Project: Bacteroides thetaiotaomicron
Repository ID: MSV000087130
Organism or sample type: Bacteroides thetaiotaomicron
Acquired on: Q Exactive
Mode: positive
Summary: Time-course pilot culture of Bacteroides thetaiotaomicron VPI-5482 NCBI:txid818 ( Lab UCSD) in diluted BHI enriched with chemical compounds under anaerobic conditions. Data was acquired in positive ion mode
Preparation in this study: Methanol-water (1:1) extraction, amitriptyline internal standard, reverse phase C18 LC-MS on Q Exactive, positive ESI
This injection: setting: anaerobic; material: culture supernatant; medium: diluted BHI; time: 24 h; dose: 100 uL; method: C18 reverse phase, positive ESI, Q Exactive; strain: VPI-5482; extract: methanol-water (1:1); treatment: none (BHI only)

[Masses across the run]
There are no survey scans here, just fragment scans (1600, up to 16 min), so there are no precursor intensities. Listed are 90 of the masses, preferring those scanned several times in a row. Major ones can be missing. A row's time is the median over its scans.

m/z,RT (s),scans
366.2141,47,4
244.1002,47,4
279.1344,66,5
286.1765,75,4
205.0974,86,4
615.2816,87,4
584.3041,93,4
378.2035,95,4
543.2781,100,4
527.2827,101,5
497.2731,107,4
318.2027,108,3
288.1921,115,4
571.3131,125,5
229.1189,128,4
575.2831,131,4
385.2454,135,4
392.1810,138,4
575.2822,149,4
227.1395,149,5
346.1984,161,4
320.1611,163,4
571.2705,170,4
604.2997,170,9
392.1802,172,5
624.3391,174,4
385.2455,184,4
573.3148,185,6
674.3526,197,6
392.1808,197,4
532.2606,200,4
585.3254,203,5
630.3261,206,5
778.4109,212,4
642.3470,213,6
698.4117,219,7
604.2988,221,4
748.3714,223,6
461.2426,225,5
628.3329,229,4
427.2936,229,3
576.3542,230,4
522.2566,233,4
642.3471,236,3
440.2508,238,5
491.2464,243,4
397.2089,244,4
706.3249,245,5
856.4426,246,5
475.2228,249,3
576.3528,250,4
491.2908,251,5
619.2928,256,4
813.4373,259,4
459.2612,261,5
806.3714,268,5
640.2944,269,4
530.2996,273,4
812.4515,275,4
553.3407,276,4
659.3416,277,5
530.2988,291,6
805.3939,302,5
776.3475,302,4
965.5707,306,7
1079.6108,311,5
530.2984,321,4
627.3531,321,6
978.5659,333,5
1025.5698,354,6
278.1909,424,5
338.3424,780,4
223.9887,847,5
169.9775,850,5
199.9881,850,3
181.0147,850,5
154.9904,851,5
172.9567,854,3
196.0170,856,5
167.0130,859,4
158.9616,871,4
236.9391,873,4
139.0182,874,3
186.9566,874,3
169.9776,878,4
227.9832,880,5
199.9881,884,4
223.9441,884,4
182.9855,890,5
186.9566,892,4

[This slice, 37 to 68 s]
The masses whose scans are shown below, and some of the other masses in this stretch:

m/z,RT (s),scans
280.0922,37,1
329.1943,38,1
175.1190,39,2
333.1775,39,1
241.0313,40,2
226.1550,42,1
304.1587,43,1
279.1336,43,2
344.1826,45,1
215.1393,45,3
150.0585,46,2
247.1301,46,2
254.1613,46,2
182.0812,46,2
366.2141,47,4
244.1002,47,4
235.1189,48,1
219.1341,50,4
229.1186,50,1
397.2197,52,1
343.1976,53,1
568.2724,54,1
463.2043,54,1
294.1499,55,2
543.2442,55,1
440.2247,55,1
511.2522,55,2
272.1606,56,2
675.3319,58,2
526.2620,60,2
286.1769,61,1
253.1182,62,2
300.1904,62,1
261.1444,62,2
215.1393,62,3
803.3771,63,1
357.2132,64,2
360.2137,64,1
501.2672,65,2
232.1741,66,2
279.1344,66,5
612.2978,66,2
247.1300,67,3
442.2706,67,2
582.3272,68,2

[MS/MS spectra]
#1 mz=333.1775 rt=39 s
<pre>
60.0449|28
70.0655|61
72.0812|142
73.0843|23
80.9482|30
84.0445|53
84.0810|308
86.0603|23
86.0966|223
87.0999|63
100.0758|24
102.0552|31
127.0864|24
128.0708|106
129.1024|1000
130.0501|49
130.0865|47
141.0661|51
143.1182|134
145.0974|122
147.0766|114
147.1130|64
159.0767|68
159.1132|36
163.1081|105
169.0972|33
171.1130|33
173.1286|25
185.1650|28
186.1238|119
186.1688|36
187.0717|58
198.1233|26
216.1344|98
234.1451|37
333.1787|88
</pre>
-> C13H25N4O6+; most likely C13H24N4O6 as [M+H]+. No structure assigned.
Fragment ions: 70.0655: C4H8N+; 72.0812: C4H10N+; 84.0445: C4H6NO+; 84.0810: C5H10N+; 86.0966: C5H12N+; 128.0708: C6H10NO2+; 129.1024: C6H13N2O+; 130.0501: C5H8NO3+; 130.0865: C6H12NO2+; 141.0661: C6H9N2O2+ (loss of C7H16N2O4); 143.1182: C7H15N2O+ (loss of C6H10N2O5); 145.0974: C6H13N2O2+ (loss of C7H12N2O4); 147.0766: C5H11N2O3+ (loss of C8H14N2O3); 147.1130: C6H15N2O2+ (loss of C7H10N2O4); 159.0767: C6H11N2O3+ (loss of C7H14N2O3); 163.1081: C6H15N2O3+ (loss of C7H10N2O3); 186.1238: C8H16N3O2+ (loss of C5H9NO4); 187.0717: C7H11N2O4+ (loss of C6H14N2O2); 216.1344: C9H18N3O3+ (loss of C4H7NO3); 333.1787: C13H25N4O6+ (precursor)

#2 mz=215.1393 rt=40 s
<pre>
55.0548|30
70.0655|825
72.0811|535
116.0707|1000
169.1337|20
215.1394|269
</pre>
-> Level 2: Valylproline | C10H18N2O3 | [M+H]+ | OC(=O)C1CCCN1C(=O)C(N)C(C)C.
Fragment ions: 55.0548: C4H7+ (loss of C6H12N2O3); 70.0655: C4H8N+ pyrrolinium (proline/pyrrolidine immonium); 72.0811: C4H10N+ valine immonium; 116.0707: C5H10NO2+ (*N1CCCC1C(=O)O); 215.1394: C10H19N2O3+ (precursor)

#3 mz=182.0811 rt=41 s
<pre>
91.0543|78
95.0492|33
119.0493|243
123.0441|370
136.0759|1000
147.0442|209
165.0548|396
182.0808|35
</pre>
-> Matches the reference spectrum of Tyrosine. Formula C9H11NO3, ion [M+H]+, structure NC(Cc1ccc(O)cc1)C(=O)O.
Fragment ions: 91.0543: C7H7+ (loss of C2H5NO3); 95.0492: C6H7O+ (loss of C3H5NO2); 119.0493: C8H7O+ (loss of CH5NO2); 123.0441: C7H7O2+ (loss of C2H5NO); 136.0759: C8H10NO+ (loss of CH2O2); 147.0442: C9H7O2+ (loss of H2O + NH3); 165.0548: C9H9O3+ (loss of NH3); 182.0808: C9H12NO3+ (precursor)

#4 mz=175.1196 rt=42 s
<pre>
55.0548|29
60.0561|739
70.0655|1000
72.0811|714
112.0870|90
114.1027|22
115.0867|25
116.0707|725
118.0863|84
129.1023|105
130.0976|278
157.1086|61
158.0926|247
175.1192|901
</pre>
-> Putatively Arginine (C6H14N4O2, [M+H]+): N=C(N)NCCCC(N)C(=O)O.
Fragment ions: 70.0655: C4H8N+ (loss of C2H7N3O2); 72.0811: C4H10N+ (loss of C2H5N3O2); 112.0870: C5H10N3+ (loss of CH5NO2); 114.1027: C5H12N3+ (loss of CH3NO2); 115.0867: C5H11N2O+ (loss of CH4N2O); 116.0707: C5H10NO2+ (*CCCC(N)C(=O)O); 130.0976: C5H12N3O+ (loss of CH3NO); 157.1086: C6H13N4O+ (loss of H2O); 158.0926: C6H12N3O2+ (loss of NH3); 175.1192: C6H15N4O2+ (precursor)

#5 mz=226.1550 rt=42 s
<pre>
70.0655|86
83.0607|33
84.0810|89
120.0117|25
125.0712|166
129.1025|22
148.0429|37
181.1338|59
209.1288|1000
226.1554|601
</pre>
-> C11H20N3O2+; most likely C11H19N3O2 as [M+H]+. No structure assigned.
Fragment ions: 70.0655: C4H8N+ (loss of C7H12N2O2); 84.0810: C5H10N+ (loss of C6H10N2O2); 125.0712: C6H9N2O+ (loss of C5H11NO); 181.1338: C10H17N2O+ (loss of CH3NO); 209.1288: C11H17N2O2+ (loss of NH3); 226.1554: C11H20N3O2+ (precursor)

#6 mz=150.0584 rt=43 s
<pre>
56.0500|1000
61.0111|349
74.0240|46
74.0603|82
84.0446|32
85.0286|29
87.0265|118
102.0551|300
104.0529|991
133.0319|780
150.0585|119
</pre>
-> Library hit: Methionine; C5H11NO2S; [M+H]+; CSCCC(N)C(=O)O.
Fragment ions: 56.0500: C3H6N+ (loss of C2H6O2S); 61.0111: C2H5S+ (loss of C3H7NO2); 74.0240: C2H4NO2+ (loss of C3H8S); 74.0603: C3H8NO+ (loss of C2H4OS); 84.0446: C4H6NO+; 85.0286: C4H5O2+; 87.0265: C4H7S+ (loss of CH5NO2); 102.0551: C4H8NO2+ (loss of CH4S); 104.0529: C4H10NS+ (loss of CH2O2); 133.0319: C5H9O2S+ (loss of NH3); 150.0585: C5H12NO2S+ (precursor)

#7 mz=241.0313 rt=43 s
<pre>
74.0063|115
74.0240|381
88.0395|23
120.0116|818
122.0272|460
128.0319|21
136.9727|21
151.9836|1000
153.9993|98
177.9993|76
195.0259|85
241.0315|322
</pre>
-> [M+H]+, C6H12N2O4S2, NC(CSSCC(N)C(=O)O)C(=O)O, Cystine [level 2].
Fragment ions: 74.0063: C2H4NS+ (loss of C4H9NO4S); 74.0240: C2H4NO2+ (loss of C4H9NO2S2); 88.0395: C3H6NO2+ (loss of C3H7NO2S2); 120.0116: C3H6NO2S+ (loss of C3H7NO2S); 122.0272: C3H8NO2S+ (loss of C3H5NO2S); 136.9727: C3H5O2S2+ (loss of C3H8N2O2); 151.9836: C3H6NO2S2+ (loss of C3H7NO2); 153.9993: C3H8NO2S2+ (loss of C3H5NO2); 177.9993: C5H8NO2S2+ (loss of CH5NO2); 195.0259: C5H11N2O2S2+ (loss of CH2O2); 241.0315: C6H13N2O4S2+ (precursor)

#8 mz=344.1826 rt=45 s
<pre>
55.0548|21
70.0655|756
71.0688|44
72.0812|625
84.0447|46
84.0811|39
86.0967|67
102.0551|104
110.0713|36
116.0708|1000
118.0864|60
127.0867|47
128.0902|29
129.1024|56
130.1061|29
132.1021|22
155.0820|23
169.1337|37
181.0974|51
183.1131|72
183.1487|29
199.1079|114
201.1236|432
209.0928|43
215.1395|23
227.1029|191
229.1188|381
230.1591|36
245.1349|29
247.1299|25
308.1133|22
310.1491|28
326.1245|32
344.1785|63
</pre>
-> C15H26N3O6+; most likely C15H25N3O6 as [M+H]+. No structure assigned. Class: Carboxylic acids and derivatives.
Fragment ions: 70.0655: C4H8N+; 72.0812: C4H10N+; 84.0447: C4H6NO+; 86.0967: C5H12N+; 102.0551: C4H8NO2+; 116.0708: C5H10NO2+; 118.0864: C5H12NO2+; 127.0867: C6H11N2O+; 129.1024: C6H13N2O+; 181.0974: C9H13N2O2+ (loss of C6H13NO4); 183.1131: C9H15N2O2+ (loss of C6H11NO4); 199.1079: C9H15N2O3+ (loss of C6H11NO3); 201.1236: C9H17N2O3+ (loss of C6H9NO3); 209.0928: C10H13N2O3+ (loss of C5H13NO3); 227.1029: C10H15N2O4+ (loss of C5H11NO2); 229.1188: C10H17N2O4+ (loss of C5H9NO2); 344.1785: C15H26N3O6+ (precursor)

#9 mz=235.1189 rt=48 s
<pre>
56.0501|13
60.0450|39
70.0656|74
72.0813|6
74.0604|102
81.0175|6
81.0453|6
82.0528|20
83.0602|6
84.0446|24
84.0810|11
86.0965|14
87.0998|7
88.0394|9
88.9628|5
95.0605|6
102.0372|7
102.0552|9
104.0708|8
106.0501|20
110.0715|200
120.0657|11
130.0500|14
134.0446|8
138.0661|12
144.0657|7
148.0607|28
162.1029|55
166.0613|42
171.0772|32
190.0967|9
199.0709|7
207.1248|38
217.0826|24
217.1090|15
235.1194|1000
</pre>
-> The ion is C11H15N4O2+.
Fragment ions: 56.0501: C3H6N+ (loss of C8H9N3O2); 60.0450: C2H6NO+ (loss of C9H9N3O); 70.0656: C4H8N+ (loss of C7H7N3O2); 74.0604: C3H8NO+ (loss of C8H7N3O); 84.0446: C4H6NO+ (loss of C7H9N3O); 84.0810: C5H10N+ (loss of C6H5N3O2); 86.0965: C5H12N+ (loss of C6H3N3O2); 88.0394: C3H6NO2+ (loss of C8H9N3); 102.0552: C4H8NO2+ (loss of C7H7N3); 104.0708: C4H10NO2+ (loss of C7H5N3); 110.0715: C5H8N3+ (loss of C6H7NO2); 138.0661: C6H8N3O+ (loss of C5H7NO); 162.1029: C9H12N3+ (loss of C2H3NO2); 166.0613: C7H8N3O2+ (loss of C4H7N); 207.1248: C10H15N4O+ (loss of CO); 217.1090: C11H13N4O+ (loss of H2O); 235.1194: C11H15N4O2+ (precursor)

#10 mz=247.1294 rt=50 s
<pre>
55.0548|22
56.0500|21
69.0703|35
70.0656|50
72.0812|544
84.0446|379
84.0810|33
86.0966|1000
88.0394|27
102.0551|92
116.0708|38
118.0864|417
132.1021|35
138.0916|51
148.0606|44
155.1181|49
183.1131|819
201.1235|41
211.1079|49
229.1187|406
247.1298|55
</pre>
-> C10H19N2O5+; most likely C10H18N2O5 as [M+H]+. No structure assigned.
Structure candidates for C10H18N2O5 [M+H]+, most likely first: H-glu-val-oh, CC(C)C(NC(=O)C(N)CCC(=O)O)C(=O)O: 0.42; gamma-glutamylvaline, CC(C)C(NC(=O)CCC(N)C(=O)O)C(=O)O: 0.11; other: 0.47
Fragment ions: 70.0656: C4H8N+ (loss of C6H11NO5); 72.0812: C4H10N+ (loss of C6H9NO5); 84.0446: C4H6NO+ (loss of C6H13NO4); 86.0966: C5H12N+ (loss of C5H7NO5); 102.0551: C4H8NO2+ (loss of C6H11NO3); 118.0864: C5H12NO2+ (loss of C5H7NO3); 138.0916: C8H12NO+ (loss of C2H7NO4); 148.0606: C5H10NO4+ (loss of C5H9NO); 155.1181: C8H15N2O+ (loss of C2H4O4); 183.1131: C9H15N2O2+ (loss of CH2O2 + H2O); 201.1235: C9H17N2O3+ (loss of CH2O2); 211.1079: C10H15N2O3+ (loss of 2 H2O); 229.1187: C10H17N2O4+ (loss of H2O); 247.1298: C10H19N2O5+ (precursor)

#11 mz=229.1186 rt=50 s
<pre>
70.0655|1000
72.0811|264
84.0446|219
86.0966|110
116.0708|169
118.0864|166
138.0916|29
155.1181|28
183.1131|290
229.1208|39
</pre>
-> The ion is C10H17N2O4+. Class: Carboxylic acids and derivatives.
Fragment ions: 70.0655: C4H8N+ (loss of C6H9NO4); 72.0811: C4H10N+ (loss of C6H7NO4); 84.0446: C4H6NO+ (loss of C6H11NO3); 86.0966: C5H12N+ (loss of C5H5NO4); 116.0708: C5H10NO2+ (loss of C5H7NO2); 118.0864: C5H12NO2+ (loss of C5H5NO2); 183.1131: C9H15N2O2+ (loss of CH2O2); 229.1208: C10H17N2O4+ (precursor)

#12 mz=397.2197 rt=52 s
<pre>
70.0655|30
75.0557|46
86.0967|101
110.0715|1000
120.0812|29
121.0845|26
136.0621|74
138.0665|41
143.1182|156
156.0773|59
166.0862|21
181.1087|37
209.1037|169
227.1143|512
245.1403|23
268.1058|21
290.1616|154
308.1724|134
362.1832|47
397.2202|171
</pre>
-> C17H29N6O5+; most likely C17H28N6O5 as [M+H]+. No structure assigned. Class: Polypeptides.
Structure candidates for C17H28N6O5 [M+H]+, most likely first: CC(C)CC(NC(=O)CN)C(=O)NC(Cc1cnc[nH]1)C(=O)NC(C)C(=O)O (in silico): 0.12; CCC(C)C(NC(=O)CN)C(=O)NC(Cc1cnc[nH]1)C(=O)NC(C)C(=O)O (in silico): 0.10; other: 0.78
Fragment ions: 75.0557: C2H7N2O+; 86.0967: C5H12N+; 110.0715: C5H8N3+; 136.0621: C5H6N5+; 138.0665: C6H8N3O+; 143.1182: C7H15N2O+; 156.0773: C6H10N3O2+; 209.1037: C9H13N4O2+ (loss of C8H16N2O3); 227.1143: C9H15N4O3+ (loss of C8H14N2O2); 290.1616: C14H20N5O2+ (loss of C3H9NO3); 308.1724: C14H22N5O3+ (loss of C3H7NO2); 362.1832: C17H24N5O4+ (loss of H2O + NH3); 397.2202: C17H29N6O5+ (precursor)

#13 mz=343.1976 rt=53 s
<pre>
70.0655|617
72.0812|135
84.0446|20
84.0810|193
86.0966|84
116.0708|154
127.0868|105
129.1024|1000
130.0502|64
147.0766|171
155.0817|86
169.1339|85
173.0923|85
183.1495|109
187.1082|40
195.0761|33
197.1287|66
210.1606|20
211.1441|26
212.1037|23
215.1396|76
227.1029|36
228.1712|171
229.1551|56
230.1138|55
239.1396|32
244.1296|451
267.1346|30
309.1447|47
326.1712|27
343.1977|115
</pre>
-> C15H27N4O5+; most likely C15H26N4O5 as [M+H]+. No structure assigned.
Fragment ions: 70.0655: C4H8N+; 72.0812: C4H10N+; 84.0810: C5H10N+; 86.0966: C5H12N+; 116.0708: C5H10NO2+; 127.0868: C6H11N2O+; 129.1024: C6H13N2O+; 130.0502: C5H8NO3+; 147.0766: C5H11N2O3+ (loss of C10H16N2O2); 155.0817: C7H11N2O2+ (loss of C8H16N2O3); 169.1339: C9H17N2O+ (loss of C6H10N2O4); 173.0923: C7H13N2O3+ (loss of C8H14N2O2); 183.1495: C10H19N2O+ (loss of C5H8N2O4); 197.1287: C10H17N2O2+ (loss of C5H10N2O3); 215.1396: C10H19N2O3+ (loss of C5H8N2O2); 228.1712: C11H22N3O2+ (loss of C4H5NO3); 229.1551: C11H21N2O3+ (loss of C4H6N2O2); 230.1138: C9H16N3O4+ (loss of C6H11NO); 244.1296: C10H18N3O4+ (loss of C5H9NO); 343.1977: C15H27N4O5+ (precursor)

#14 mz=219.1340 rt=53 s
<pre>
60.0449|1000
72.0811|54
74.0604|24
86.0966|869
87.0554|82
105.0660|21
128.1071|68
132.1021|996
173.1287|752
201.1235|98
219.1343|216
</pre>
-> [M+H]+ of Serylleucine (C9H18N2O4); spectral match. CC(C)CC(NC(=O)C(N)CO)C(=O)O No standard was run, so an isomer is possible.
Fragment ions: 60.0449: C2H6NO+ (loss of C7H13NO3); 72.0811: C4H10N+ (loss of C5H9NO4); 74.0604: C3H8NO+ (loss of C6H11NO3); 86.0966: C5H12N+ (loss of C4H7NO4); 87.0554: C3H7N2O+ (loss of C6H12O3); 105.0660: C3H9N2O2+ (loss of C6H10O2); 128.1071: C7H14NO+ (loss of C2H5NO3); 132.1021: C6H14NO2+ (loss of C3H5NO2); 173.1287: C8H17N2O2+ (loss of CH2O2); 201.1235: C9H17N2O3+ (loss of H2O); 219.1343: C9H19N2O4+ (precursor)

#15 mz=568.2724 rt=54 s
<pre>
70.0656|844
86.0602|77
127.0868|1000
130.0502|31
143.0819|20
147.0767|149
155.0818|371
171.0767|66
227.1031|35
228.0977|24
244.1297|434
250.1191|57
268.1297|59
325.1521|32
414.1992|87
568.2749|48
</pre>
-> C24H38N7O9+; most likely C24H37N7O9 as [M+H]+. No structure assigned.
Structure candidates for C24H37N7O9 [M+H]+, most likely first: CC(NC(=O)C1CCCN1C(=O)CNC(=O)C1CC(O)CN1C(=O)C1CCCN1C(=O)CN)C(=O)NCC(=O)O (in silico): 0.18; other: 0.82
Fragment ions: 70.0656: C4H8N+; 86.0602: C4H8NO+; 127.0868: C6H11N2O+; 147.0767: C5H11N2O3+; 155.0818: C7H11N2O2+; 171.0767: C7H11N2O3+; 244.1297: C10H18N3O4+; 250.1191: C12H16N3O3+; 268.1297: C12H18N3O4+; 414.1992: C17H28N5O7+ (loss of C7H10N2O2); 568.2749: C24H38N7O9+ (precursor)

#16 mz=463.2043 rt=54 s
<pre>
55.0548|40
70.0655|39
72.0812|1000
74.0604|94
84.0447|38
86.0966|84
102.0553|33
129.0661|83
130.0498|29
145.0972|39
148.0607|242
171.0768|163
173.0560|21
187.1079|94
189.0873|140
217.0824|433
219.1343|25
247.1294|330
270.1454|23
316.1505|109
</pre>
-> C18H31N4O10+; most likely C18H30N4O10 as [M+H]+. No structure assigned. Class: Polypeptides.
Structure candidates for C18H30N4O10 [M+H]+, most likely first: CC(C)C(NC(=O)C(CC(=O)O)NC(=O)C(N)C(C)O)C(=O)NC(CCC(=O)O)C(=O)O (in silico): 0.21; other: 0.79
Fragment ions: 72.0812: C4H10N+; 74.0604: C3H8NO+; 86.0966: C5H12N+; 129.0661: C5H9N2O2+; 148.0607: C5H10NO4+; 171.0768: C7H11N2O3+; 187.1079: C8H15N2O3+; 189.0873: C7H13N2O4+; 217.0824: C8H13N2O5+; 247.1294: C10H19N2O5+; 316.1505: C13H22N3O6+ (loss of C5H9NO4)

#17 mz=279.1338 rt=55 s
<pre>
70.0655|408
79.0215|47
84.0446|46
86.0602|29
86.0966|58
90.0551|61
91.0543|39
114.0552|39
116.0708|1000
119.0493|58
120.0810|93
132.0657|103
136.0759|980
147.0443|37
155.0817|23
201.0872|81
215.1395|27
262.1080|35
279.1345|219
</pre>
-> [M+H]+, C14H18N2O4, C(=O)(C(N)Cc1ccc(O)cc1)N1CCCC1C(=O)O, tyrosyl-proline [level 2].
Fragment ions: 70.0655: C4H8N+ pyrrolinium (proline/pyrrolidine immonium); 84.0446: C4H6NO+ (loss of C10H13NO3); 86.0966: C5H12N+ (loss of C9H7NO4); 91.0543: C7H7+ benzyl/tropylium; 114.0552: C5H8NO2+ (*N1CCCC1C(=O)O); 116.0708: C5H10NO2+ (*N1CCCC1C(=O)O); 119.0493: C8H7O+ (loss of C6H12N2O3); 120.0810: C8H10N+ phenylalanine immonium; 136.0759: C8H10NO+ tyrosine immonium; 147.0443: C9H7O2+ (loss of C5H12N2O2); 262.1080: C14H16NO4+ (loss of NH3); 279.1345: C14H19N2O4+ (precursor)

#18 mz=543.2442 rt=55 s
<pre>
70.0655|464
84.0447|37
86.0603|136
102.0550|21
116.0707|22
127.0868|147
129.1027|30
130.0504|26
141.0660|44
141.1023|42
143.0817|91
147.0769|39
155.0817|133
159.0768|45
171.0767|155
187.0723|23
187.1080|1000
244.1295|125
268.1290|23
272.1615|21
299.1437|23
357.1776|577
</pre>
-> C22H35N6O10+; most likely C22H34N6O10 as [M+H]+. No structure assigned.
Structure candidates for C22H34N6O10 [M+H]+, most likely first: CC(NC(=O)C1CCCN1C(=O)CNC(=O)C1CC(O)CN1C(=O)C(CCC(=O)O)NC(=O)CN)C(=O)O (in silico): 0.19; other: 0.81
Fragment ions: 70.0655: C4H8N+; 86.0603: C4H8NO+; 127.0868: C6H11N2O+; 141.0660: C6H9N2O2+; 141.1023: C7H13N2O+; 143.0817: C6H11N2O2+; 155.0817: C7H11N2O2+; 159.0768: C6H11N2O3+; 171.0767: C7H11N2O3+; 187.1080: C8H15N2O3+; 244.1295: C10H18N3O4+

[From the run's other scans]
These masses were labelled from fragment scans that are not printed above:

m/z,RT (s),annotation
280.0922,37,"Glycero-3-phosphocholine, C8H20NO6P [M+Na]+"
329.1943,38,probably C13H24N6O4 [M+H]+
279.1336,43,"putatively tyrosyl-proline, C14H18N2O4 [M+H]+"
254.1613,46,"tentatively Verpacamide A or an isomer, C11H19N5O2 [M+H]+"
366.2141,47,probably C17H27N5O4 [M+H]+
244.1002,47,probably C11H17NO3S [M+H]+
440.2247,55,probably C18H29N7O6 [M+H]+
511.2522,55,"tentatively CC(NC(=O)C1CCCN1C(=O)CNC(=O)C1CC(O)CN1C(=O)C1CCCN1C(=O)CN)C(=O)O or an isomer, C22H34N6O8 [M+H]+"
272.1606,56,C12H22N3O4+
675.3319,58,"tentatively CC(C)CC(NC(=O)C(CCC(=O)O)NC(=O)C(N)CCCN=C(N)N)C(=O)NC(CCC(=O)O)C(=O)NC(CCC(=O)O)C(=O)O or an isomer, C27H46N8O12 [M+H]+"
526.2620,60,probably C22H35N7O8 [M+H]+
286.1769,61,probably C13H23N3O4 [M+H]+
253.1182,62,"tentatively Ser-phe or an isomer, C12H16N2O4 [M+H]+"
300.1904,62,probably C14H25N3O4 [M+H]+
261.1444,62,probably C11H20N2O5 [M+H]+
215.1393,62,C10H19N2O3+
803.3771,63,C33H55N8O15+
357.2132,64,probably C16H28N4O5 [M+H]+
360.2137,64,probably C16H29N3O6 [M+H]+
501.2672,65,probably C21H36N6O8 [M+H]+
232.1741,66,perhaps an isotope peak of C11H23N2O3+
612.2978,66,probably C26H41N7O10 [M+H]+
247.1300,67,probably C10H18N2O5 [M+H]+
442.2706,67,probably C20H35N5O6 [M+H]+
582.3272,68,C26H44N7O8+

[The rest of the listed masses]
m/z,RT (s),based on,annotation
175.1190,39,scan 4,"putatively Arginine, C6H14N4O2 [M+H]+"
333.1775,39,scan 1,probably C13H24N4O6 [M+H]+
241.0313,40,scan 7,"putatively Cystine, C6H12N2O4S2 [M+H]+"
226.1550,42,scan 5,probably C11H19N3O2 [M+H]+
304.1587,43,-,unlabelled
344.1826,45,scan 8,probably C15H25N3O6 [M+H]+
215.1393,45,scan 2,"putatively Valylproline, C10H18N2O3 [M+H]+"
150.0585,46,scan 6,"putatively Methionine, C5H11NO2S [M+H]+"
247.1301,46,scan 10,probably C10H18N2O5 [M+H]+
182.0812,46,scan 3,"putatively Tyrosine, C9H11NO3 [M+H]+"
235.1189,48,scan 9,C11H15N4O2+
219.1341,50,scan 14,"putatively Serylleucine or an isomer, C9H18N2O4 [M+H]+"
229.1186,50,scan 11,C10H17N2O4+
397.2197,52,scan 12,probably C17H28N6O5 [M+H]+
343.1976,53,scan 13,probably C15H26N4O5 [M+H]+
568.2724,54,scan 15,probably C24H37N7O9 [M+H]+
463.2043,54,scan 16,probably C18H30N4O10 [M+H]+
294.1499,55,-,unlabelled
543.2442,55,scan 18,probably C22H34N6O10 [M+H]+
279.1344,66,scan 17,"putatively tyrosyl-proline, C14H18N2O4 [M+H]+"